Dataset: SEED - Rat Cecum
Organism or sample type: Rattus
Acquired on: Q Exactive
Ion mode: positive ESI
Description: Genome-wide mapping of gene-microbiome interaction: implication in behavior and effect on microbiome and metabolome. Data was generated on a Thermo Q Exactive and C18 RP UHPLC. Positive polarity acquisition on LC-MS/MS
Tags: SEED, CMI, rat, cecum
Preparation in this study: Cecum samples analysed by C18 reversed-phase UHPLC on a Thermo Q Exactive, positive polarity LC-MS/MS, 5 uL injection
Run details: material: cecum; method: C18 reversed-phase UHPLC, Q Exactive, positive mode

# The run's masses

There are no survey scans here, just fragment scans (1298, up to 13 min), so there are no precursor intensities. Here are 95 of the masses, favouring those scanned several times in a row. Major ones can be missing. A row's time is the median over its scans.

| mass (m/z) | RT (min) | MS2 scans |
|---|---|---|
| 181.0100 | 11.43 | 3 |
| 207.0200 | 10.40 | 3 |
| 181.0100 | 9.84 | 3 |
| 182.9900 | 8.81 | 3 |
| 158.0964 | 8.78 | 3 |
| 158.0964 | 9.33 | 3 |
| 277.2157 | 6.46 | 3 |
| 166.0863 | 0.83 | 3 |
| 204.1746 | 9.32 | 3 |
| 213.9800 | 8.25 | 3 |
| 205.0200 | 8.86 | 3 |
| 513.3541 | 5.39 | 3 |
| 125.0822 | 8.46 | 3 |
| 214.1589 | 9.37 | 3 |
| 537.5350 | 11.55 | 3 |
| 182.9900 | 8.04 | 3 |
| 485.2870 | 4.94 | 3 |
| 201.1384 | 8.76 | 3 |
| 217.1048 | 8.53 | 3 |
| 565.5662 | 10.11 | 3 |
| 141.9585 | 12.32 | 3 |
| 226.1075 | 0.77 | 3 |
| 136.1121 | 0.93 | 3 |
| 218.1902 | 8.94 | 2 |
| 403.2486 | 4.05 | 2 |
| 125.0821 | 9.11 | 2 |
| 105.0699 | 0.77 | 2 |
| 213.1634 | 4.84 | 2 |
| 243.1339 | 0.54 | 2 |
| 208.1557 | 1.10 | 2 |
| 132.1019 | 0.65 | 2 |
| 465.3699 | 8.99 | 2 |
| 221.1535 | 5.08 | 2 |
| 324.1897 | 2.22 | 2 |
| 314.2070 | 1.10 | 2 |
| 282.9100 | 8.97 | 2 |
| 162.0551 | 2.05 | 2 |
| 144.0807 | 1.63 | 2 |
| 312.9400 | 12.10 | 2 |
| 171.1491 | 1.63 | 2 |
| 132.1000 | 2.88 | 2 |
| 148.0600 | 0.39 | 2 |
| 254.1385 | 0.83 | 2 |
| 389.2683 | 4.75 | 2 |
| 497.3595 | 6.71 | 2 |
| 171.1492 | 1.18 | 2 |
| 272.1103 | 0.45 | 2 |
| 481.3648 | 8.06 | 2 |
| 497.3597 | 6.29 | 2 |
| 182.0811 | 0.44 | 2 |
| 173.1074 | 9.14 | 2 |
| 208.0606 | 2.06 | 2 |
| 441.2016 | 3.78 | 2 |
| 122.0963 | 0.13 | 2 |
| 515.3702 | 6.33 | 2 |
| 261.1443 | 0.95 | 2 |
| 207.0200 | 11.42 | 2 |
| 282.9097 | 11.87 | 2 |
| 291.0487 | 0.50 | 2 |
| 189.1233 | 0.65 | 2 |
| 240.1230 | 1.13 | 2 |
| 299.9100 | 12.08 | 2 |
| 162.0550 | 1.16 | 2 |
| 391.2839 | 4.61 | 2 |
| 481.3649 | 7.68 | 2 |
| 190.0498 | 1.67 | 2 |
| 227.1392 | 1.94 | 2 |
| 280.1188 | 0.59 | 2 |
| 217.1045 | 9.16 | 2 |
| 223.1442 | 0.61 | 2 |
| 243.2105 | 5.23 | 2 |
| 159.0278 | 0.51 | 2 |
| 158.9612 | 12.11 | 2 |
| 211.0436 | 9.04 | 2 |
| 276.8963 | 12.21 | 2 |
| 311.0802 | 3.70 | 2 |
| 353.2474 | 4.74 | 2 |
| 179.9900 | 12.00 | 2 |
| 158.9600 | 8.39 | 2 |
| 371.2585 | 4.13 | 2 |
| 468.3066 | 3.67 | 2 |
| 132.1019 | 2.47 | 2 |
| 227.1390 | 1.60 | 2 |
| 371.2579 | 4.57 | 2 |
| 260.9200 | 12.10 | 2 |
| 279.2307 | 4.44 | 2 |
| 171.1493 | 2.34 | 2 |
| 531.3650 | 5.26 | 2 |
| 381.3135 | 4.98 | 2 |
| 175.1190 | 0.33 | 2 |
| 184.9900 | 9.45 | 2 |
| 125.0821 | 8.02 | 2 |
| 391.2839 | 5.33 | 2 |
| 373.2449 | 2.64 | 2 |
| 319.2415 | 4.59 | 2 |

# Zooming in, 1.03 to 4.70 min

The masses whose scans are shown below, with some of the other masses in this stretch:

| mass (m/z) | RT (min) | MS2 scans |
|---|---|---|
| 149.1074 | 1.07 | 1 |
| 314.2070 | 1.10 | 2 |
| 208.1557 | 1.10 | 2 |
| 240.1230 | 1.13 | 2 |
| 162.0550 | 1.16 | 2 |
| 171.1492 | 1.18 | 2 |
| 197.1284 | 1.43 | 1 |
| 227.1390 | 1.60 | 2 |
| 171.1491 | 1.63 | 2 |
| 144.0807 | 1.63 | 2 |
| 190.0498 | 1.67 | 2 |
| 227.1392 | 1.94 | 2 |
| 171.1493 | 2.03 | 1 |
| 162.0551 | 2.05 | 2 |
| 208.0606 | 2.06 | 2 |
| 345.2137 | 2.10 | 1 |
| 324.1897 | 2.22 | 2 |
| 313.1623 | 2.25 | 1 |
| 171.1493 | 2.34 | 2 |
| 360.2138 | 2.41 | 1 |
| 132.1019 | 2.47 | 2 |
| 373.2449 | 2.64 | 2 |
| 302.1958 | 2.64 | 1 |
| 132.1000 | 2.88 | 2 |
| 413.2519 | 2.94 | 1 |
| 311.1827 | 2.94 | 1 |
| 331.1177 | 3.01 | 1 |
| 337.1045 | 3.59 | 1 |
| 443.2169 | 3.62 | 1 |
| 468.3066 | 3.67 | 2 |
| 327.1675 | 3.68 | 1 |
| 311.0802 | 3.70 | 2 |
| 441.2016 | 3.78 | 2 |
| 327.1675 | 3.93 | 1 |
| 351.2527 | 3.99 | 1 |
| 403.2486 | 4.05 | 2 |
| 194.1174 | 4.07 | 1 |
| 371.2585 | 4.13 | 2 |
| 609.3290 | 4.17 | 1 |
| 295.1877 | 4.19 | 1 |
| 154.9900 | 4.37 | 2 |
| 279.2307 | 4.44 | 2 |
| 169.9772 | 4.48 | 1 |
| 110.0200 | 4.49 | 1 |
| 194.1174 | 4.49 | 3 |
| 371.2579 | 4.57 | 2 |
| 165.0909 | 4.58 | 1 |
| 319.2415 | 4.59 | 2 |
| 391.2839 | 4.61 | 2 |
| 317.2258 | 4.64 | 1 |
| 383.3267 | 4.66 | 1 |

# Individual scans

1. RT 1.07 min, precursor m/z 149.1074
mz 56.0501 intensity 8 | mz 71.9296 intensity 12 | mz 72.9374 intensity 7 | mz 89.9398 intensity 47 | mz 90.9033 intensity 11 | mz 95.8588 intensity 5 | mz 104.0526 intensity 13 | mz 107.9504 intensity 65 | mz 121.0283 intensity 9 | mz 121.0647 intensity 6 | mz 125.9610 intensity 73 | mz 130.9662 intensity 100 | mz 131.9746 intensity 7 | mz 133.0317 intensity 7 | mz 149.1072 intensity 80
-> Tentative composition C9H13N2+. May be an in-source fragment.

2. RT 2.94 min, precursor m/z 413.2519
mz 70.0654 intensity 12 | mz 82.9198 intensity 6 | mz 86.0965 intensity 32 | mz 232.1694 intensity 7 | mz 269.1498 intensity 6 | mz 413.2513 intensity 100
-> Fragments with one fitting formula: 86.0965 C5H12N+, 70.0654 C4H8N+. Commonly read as 86.0965 (leucine or isoleucine immonium), 70.0654 (proline immonium), though other structures fit. No formula scored well. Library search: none.

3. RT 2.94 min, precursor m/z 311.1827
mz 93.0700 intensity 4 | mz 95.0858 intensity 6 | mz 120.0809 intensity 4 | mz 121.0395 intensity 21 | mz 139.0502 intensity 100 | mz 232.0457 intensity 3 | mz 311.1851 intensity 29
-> Tentative composition C15H28NaO5+. This scan alone may not settle the call. Some main peaks are unassigned, so the spectrum may be mixed.

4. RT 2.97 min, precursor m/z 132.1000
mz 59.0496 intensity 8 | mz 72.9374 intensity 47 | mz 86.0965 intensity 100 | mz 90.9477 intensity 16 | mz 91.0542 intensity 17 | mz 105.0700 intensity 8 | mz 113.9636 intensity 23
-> C6H14NO2+; most likely C6H13NO2 as [M+H]+. No structure assigned.

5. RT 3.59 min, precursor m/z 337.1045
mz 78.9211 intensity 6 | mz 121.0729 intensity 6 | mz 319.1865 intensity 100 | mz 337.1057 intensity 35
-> Composition C18H18NaO5+; not identified further. Another ion of the same compound would help confirm this.

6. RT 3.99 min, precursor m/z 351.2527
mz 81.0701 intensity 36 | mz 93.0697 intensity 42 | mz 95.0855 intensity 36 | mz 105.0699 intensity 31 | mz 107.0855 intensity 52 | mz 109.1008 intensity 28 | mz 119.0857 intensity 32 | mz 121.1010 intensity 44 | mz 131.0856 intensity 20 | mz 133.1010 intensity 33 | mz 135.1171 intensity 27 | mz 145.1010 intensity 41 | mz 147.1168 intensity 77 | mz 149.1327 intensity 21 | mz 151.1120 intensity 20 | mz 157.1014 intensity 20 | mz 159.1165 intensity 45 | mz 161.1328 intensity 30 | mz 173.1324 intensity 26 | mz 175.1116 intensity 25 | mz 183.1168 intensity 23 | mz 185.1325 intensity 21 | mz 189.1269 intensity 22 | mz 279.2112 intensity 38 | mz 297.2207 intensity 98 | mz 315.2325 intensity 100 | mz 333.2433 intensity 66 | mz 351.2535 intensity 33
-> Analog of pregnenolone (CC(=O)C1CCC2C3CC=C4CC(O)CCC4(C)C3CCC12C); mass difference +34.0055, +H2O2. Likely C21H34O4, observed as [M+H]+. Likely change: two hydroxyls across a double bond. The formula is firmer than the structure.
Peak assignments:
  351.2535 = C21H35O4+ (precursor)
  333.2433 = C21H33O3+ loss of H2O
  315.2325 = C21H31O2+ loss of 2 H2O
  185.1325 = C14H17+
  183.1168 = C14H15+
  175.1116 = C12H15O+ loss of C9H20O3
  173.1324 = C13H17+ loss of C8H18O4
  161.1328 = C12H17+ loss of C9H18O4
  159.1165 = C12H15+ loss of C9H20O4
  157.1014 = C12H13+
  151.1120 = C10H15O+
  149.1327 = C11H17+
  147.1168 = C11H15+
  145.1010 = C11H13+
  135.1171 = C10H15+
  133.1010 = C10H13+
  131.0856 = C10H11+
  121.1010 = C9H13+
  119.0857 = C9H11+
  109.1008 = C8H13+
  107.0855 = C8H11+
  105.0699 = C8H9+
  95.0855 = C7H11+
  93.0697 = C7H9+
  81.0701 = C6H9+

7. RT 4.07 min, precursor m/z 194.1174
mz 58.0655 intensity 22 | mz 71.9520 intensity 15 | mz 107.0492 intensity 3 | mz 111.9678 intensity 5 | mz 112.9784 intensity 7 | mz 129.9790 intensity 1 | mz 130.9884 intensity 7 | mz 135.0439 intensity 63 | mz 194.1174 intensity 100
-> C11H16NO2+; most likely C11H16NO2 as [M]+. No structure assigned. Estimated probability 0.81.
Peak assignments:
  194.1174 = C11H16NO2+ (precursor)
  135.0439 = C8H7O2+ loss of C3H9N
  107.0492 = C7H7O+ loss of C4H9NO
  58.0655 = C3H8N+ loss of C8H8O2
Candidates for C11H16NO2 [M]+, with the chance of each:
  (4-carboxyphenyl)methyl-trimethylazanium, C[N+](C)(C)Cc1ccc(C(=O)O)cc1 48%
  (3-carboxyphenyl)methyl-trimethylazanium, C[N+](C)(C)Cc1cccc(C(=O)O)c1 3%
  other 49%

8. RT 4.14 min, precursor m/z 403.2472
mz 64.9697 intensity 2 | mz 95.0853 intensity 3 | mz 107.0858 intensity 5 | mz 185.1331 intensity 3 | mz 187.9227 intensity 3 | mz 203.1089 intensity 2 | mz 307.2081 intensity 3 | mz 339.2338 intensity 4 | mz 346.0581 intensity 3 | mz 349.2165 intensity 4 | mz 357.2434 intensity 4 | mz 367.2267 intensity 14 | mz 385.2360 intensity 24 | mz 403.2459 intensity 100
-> Likely Gamabufotalin, CC12CCC(O)CC1CCC1C2C(O)CC2(C)C(c3ccc(=O)oc3)CCC12O or a close isomer (C24H34O5, [M+H]+). Estimated probability 0.73. Likely class: Steroids and steroid derivatives.
Peak assignments:
  403.2459 = C24H35O5+ (precursor)
  385.2360 = C24H33O4+ loss of H2O
  367.2267 = C24H31O3+ loss of 2 H2O
  357.2434 = C23H33O3+ loss of CH2O2
  349.2165 = C24H29O2+ loss of 3 H2O
  185.1331 = C14H17+
  107.0858 = C8H11+
  95.0853 = C7H11+
Candidates for C24H34O5 [M+H]+, with the chance of each:
  Gamabufotalin, CC12CCC(O)CC1CCC1C2C(O)CC2(C)C(c3ccc(=O)oc3)CCC12O 25%
  Telocinobufagin, CC12CCC(O)CC1(O)CCC1C2CCC2(C)C(c3ccc(=O)oc3)CCC12O 21%
  Bufogenin B, CC12CCC(O)CC1CCC1C2CCC2(C)C(c3ccc(=O)oc3)C(O)CC12O 8%
  Dehydrocholic acid, CC(CCC(=O)O)C1CCC2C3C(=O)CC4CC(=O)CCC4(C)C3CC(=O)C12C 8%
  12alpha-hydroxybufalin, CC12CCC(O)CC1CCC1C2CC(O)C2(C)C(c3ccc(=O)oc3)CCC12O 6%
  other 32%

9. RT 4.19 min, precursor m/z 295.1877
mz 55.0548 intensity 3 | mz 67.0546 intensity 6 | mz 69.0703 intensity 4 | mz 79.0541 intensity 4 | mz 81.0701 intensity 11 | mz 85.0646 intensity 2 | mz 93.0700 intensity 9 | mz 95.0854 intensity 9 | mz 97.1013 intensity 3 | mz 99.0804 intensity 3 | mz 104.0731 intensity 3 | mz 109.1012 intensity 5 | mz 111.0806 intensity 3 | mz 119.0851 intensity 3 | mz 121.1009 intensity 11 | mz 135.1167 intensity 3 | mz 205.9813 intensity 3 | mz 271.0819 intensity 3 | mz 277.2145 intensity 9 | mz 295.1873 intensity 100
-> Fragments with one fitting formula: 111.0806 C7H11O+, 109.1012 C8H13+, 99.0804 C6H11O+, 97.1013 C7H13+, 95.0854 C7H11+, 93.0700 C7H9+, 85.0646 C5H9O+, 81.0701 C6H9+, 79.0541 C6H7+, 69.0703 C5H9+, 67.0546 C5H7+, 55.0548 C4H7+. No formula scored well. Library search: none.

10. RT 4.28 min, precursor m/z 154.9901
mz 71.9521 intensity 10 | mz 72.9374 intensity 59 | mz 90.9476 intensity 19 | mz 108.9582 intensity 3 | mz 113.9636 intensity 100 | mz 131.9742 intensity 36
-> Likely inorganic or metal-containing ion. Estimated probability 0.80.

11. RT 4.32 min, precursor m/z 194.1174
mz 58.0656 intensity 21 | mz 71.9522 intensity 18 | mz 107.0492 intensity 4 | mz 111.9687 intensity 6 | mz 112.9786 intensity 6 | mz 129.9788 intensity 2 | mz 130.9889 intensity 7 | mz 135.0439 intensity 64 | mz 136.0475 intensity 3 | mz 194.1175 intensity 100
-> C11H16NO2+; most likely C11H16NO2 as [M]+. No structure assigned. Estimated probability 0.81.
Peak assignments:
  194.1175 = C11H16NO2+ (precursor)
  135.0439 = C8H7O2+ loss of C3H9N
  107.0492 = C7H7O+ loss of C4H9NO
  58.0656 = C3H8N+ loss of C8H8O2
Candidates for C11H16NO2 [M]+, with the chance of each:
  (4-carboxyphenyl)methyl-trimethylazanium, C[N+](C)(C)Cc1ccc(C(=O)O)cc1 48%
  (3-carboxyphenyl)methyl-trimethylazanium, C[N+](C)(C)Cc1cccc(C(=O)O)c1 3%
  other 49%

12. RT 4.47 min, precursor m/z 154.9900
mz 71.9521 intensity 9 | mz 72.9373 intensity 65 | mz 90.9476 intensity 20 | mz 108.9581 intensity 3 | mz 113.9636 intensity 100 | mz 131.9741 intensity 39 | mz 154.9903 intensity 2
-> Likely inorganic or metal-containing ion. Estimated probability 0.80.

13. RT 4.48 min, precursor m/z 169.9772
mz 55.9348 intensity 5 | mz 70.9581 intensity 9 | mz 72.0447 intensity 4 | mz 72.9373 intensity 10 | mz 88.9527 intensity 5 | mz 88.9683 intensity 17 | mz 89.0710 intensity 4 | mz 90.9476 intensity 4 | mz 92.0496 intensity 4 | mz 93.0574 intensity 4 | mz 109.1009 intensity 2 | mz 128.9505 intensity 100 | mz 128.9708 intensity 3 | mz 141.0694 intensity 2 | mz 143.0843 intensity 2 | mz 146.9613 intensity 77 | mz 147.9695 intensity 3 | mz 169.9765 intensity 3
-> Likely inorganic or metal-containing ion. Estimated probability 0.80.

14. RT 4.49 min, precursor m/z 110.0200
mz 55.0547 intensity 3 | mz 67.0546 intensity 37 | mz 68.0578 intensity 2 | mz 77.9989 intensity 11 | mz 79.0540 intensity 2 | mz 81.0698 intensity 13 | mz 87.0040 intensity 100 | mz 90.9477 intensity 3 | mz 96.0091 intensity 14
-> Likely inorganic or metal-containing ion. This scan alone may not settle the call. Estimated probability 0.90.

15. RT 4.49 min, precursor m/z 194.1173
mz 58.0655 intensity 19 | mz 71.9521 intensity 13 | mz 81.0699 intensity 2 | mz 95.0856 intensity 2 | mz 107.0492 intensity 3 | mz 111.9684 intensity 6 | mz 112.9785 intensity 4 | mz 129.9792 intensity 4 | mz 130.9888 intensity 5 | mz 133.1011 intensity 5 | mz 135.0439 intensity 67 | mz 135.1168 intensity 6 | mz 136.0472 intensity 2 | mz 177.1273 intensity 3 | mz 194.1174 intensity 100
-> C11H16NO2+; most likely C11H16NO2 as [M]+. No structure assigned. Estimated probability 0.79.
Peak assignments:
  194.1174 = C11H16NO2+ (precursor)
  135.1168 = C10H15+ loss of CHNO2
  135.0439 = C8H7O2+ loss of C3H9N
  133.1011 = C10H13+ loss of CH3NO2
  107.0492 = C7H7O+ loss of C4H9NO
  58.0655 = C3H8N+ loss of C8H8O2
Candidates for C11H16NO2 [M]+, with the chance of each:
  (4-carboxyphenyl)methyl-trimethylazanium, C[N+](C)(C)Cc1ccc(C(=O)O)cc1 48%
  (3-carboxyphenyl)methyl-trimethylazanium, C[N+](C)(C)Cc1cccc(C(=O)O)c1 3%
  other 49%

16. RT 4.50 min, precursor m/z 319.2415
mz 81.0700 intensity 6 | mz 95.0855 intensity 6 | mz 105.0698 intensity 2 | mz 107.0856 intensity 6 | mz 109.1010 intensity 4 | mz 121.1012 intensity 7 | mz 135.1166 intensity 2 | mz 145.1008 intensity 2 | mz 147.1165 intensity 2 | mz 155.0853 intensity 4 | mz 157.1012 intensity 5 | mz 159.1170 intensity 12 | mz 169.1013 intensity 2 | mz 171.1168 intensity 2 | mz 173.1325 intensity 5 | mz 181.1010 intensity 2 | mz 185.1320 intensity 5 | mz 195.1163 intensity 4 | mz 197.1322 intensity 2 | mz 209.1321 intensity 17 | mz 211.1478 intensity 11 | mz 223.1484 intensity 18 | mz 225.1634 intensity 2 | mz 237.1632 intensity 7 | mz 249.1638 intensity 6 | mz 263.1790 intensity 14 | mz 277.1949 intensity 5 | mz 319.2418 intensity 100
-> Tentative composition C24H31+. This scan alone may not settle the call. Estimated probability 0.69.
Peak assignments:
  319.2418 = C24H31+ (precursor)
  277.1949 = C21H25+ loss of C3H6
  263.1790 = C20H23+ loss of C4H8
  249.1638 = C19H21+ loss of C5H10
  237.1632 = C18H21+ loss of C6H10
  225.1634 = C17H21+ loss of C7H10
  223.1484 = C17H19+ loss of C7H12
  211.1478 = C16H19+ loss of C8H12
  209.1321 = C16H17+ loss of C8H14
  197.1322 = C15H17+ loss of C9H14
  195.1163 = C15H15+ loss of C9H16
  185.1320 = C14H17+ loss of C10H14
  181.1010 = C14H13+ loss of C10H18
  173.1325 = C13H17+ loss of C11H14
  171.1168 = C13H15+ loss of C11H16
  169.1013 = C13H13+ loss of C11H18
  159.1170 = C12H15+ loss of C12H16
  157.1012 = C12H13+ loss of C12H18
  155.0853 = C12H11+ loss of C12H20
  147.1165 = C11H15+ loss of C13H16
  145.1008 = C11H13+ loss of C13H18
  135.1166 = C10H15+ loss of C14H16
  121.1012 = C9H13+ loss of C15H18
  109.1010 = C8H13+
  107.0856 = C8H11+
  105.0698 = C8H9+
  95.0855 = C7H11+
  81.0700 = C6H9+

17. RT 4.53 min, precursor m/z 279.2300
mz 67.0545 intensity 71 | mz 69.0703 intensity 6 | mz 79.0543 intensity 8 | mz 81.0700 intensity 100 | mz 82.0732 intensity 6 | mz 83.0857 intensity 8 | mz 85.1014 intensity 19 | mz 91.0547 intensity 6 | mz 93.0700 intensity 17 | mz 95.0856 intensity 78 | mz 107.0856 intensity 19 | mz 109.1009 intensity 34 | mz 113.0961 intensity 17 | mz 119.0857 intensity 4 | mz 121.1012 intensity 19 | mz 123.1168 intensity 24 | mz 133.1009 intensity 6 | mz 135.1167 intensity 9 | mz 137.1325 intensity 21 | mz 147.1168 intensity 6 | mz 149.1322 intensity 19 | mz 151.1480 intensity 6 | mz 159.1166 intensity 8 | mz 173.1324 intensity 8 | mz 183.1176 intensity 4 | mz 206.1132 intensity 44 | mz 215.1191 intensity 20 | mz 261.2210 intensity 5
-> Fragments with one fitting formula: 151.1480 C11H19+, 149.1322 C11H17+, 147.1168 C11H15+, 137.1325 C10H17+, 135.1167 C10H15+, 133.1009 C10H13+, 123.1168 C9H15+, 121.1012 C9H13+, 113.0961 C7H13O+, 109.1009 C8H13+, 107.0856 C8H11+, 95.0856 C7H11+, 93.0700 C7H9+, 85.1014 C6H13+, 83.0857 C6H11+, 81.0700 C6H9+, 79.0543 C6H7+, 69.0703 C5H9+, 67.0545 C5H7+. No formula scored well. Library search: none.

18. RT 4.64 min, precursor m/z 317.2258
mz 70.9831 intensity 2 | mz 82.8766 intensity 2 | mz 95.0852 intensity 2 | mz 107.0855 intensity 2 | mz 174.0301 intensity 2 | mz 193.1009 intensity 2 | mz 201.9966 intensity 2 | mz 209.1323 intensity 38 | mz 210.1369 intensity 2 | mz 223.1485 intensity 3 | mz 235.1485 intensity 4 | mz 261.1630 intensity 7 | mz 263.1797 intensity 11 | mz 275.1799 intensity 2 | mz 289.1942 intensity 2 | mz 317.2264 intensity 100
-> Tentative composition C24H29+. Estimated probability 0.83.
Peak assignments:
  317.2264 = C24H29+ (precursor)
  289.1942 = C22H25+ loss of C2H4
  275.1799 = C21H23+ loss of C3H6
  263.1797 = C20H23+ loss of C4H6
  261.1630 = C20H21+ loss of C4H8
  235.1485 = C18H19+ loss of C6H10
  223.1485 = C17H19+ loss of C7H10
  209.1323 = C16H17+ loss of C8H12
  193.1009 = C15H13+ loss of C9H16
  107.0855 = C8H11+
  95.0852 = C7H11+

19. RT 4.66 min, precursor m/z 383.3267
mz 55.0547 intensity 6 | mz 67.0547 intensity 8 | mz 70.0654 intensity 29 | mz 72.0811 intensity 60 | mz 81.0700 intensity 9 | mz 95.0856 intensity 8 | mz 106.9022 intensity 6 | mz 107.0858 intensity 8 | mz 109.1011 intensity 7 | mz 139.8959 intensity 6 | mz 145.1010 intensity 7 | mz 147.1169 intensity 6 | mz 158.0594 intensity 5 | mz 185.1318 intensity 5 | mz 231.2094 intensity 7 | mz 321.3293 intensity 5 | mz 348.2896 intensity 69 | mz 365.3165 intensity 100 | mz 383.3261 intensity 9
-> C22H43N2O3+; most likely C22H42N2O3 as [M+H]+. No structure assigned. Estimated probability 0.95.
Peak assignments:
  383.3261 = C22H43N2O3+ (precursor)
  365.3165 = C22H41N2O2+ loss of H2O
  348.2896 = C22H38NO2+ loss of H2O + NH3
  185.1318 = C14H17+
  147.1169 = C11H15+
  145.1010 = C11H13+
  109.1011 = C8H13+
  107.0858 = C8H11+
  95.0856 = C7H11+
  81.0700 = C6H9+
  72.0811 = C4H10N+
  70.0654 = C4H8N+
  67.0547 = C5H7+
  55.0547 = C4H7+

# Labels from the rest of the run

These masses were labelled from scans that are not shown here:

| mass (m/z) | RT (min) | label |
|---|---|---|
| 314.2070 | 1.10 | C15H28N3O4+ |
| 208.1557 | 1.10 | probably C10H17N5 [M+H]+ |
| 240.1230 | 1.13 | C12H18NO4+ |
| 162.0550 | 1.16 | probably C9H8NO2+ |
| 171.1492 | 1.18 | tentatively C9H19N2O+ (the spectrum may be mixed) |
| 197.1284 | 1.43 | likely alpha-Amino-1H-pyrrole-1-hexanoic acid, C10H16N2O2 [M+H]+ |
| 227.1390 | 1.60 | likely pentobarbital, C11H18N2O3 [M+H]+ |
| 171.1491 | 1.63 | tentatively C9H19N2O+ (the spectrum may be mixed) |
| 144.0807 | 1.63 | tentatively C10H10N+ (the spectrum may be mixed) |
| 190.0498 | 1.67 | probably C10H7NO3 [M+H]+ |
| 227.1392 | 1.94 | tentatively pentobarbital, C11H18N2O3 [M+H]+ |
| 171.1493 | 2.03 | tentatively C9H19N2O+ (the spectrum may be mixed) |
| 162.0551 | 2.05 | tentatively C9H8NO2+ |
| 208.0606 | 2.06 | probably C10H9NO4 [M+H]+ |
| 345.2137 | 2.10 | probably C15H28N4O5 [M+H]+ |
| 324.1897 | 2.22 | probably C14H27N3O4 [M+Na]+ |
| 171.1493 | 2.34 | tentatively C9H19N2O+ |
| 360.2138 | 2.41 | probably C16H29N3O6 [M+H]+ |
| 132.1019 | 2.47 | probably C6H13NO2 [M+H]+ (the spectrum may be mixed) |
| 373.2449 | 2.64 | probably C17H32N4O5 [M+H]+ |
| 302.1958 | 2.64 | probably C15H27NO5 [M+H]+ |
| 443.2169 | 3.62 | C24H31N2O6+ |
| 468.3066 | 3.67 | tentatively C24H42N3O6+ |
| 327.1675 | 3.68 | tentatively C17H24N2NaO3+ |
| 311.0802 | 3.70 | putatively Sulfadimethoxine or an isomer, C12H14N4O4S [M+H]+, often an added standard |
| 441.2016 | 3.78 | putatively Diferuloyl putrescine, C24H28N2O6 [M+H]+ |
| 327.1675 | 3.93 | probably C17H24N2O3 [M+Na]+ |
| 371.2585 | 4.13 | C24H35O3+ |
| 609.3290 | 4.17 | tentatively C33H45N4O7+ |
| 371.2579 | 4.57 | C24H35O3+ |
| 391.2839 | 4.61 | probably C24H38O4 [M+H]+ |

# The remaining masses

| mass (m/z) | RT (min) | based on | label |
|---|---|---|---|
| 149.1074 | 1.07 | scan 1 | tentatively C9H13N2+ |
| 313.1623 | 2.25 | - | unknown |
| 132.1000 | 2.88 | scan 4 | probably C6H13NO2 [M+H]+ |
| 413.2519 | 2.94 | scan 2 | unknown |
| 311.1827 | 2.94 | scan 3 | tentatively C15H28NaO5+ (the spectrum may be mixed) |
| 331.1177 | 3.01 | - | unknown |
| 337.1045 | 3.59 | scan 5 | probably C18H18NaO5+ |
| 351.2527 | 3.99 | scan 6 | probably C21H34O4 [M+H]+ |
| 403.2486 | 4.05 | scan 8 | likely Gamabufotalin or an isomer, C24H34O5 [M+H]+ |
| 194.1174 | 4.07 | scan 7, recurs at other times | probably C11H16NO2 [M]+ (perhaps background, or a peak's tail) |
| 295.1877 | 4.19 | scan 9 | unknown |
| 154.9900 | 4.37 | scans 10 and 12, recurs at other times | probably an inorganic or metal-containing ion (perhaps background, or a peak's tail) |
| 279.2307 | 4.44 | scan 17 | unknown |
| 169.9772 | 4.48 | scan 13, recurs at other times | probably an inorganic or metal-containing ion (perhaps background, or a peak's tail) |
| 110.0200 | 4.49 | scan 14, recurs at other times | probably an inorganic or metal-containing ion (perhaps background, or a peak's tail) |
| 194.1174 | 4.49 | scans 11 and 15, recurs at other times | probably C11H16NO2 [M]+ (perhaps background, or a peak's tail) |
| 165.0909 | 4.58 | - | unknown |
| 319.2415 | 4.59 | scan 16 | tentatively C24H31+ |
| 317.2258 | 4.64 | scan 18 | tentatively C24H29+ |
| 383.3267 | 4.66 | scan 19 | probably C22H42N2O3 [M+H]+ |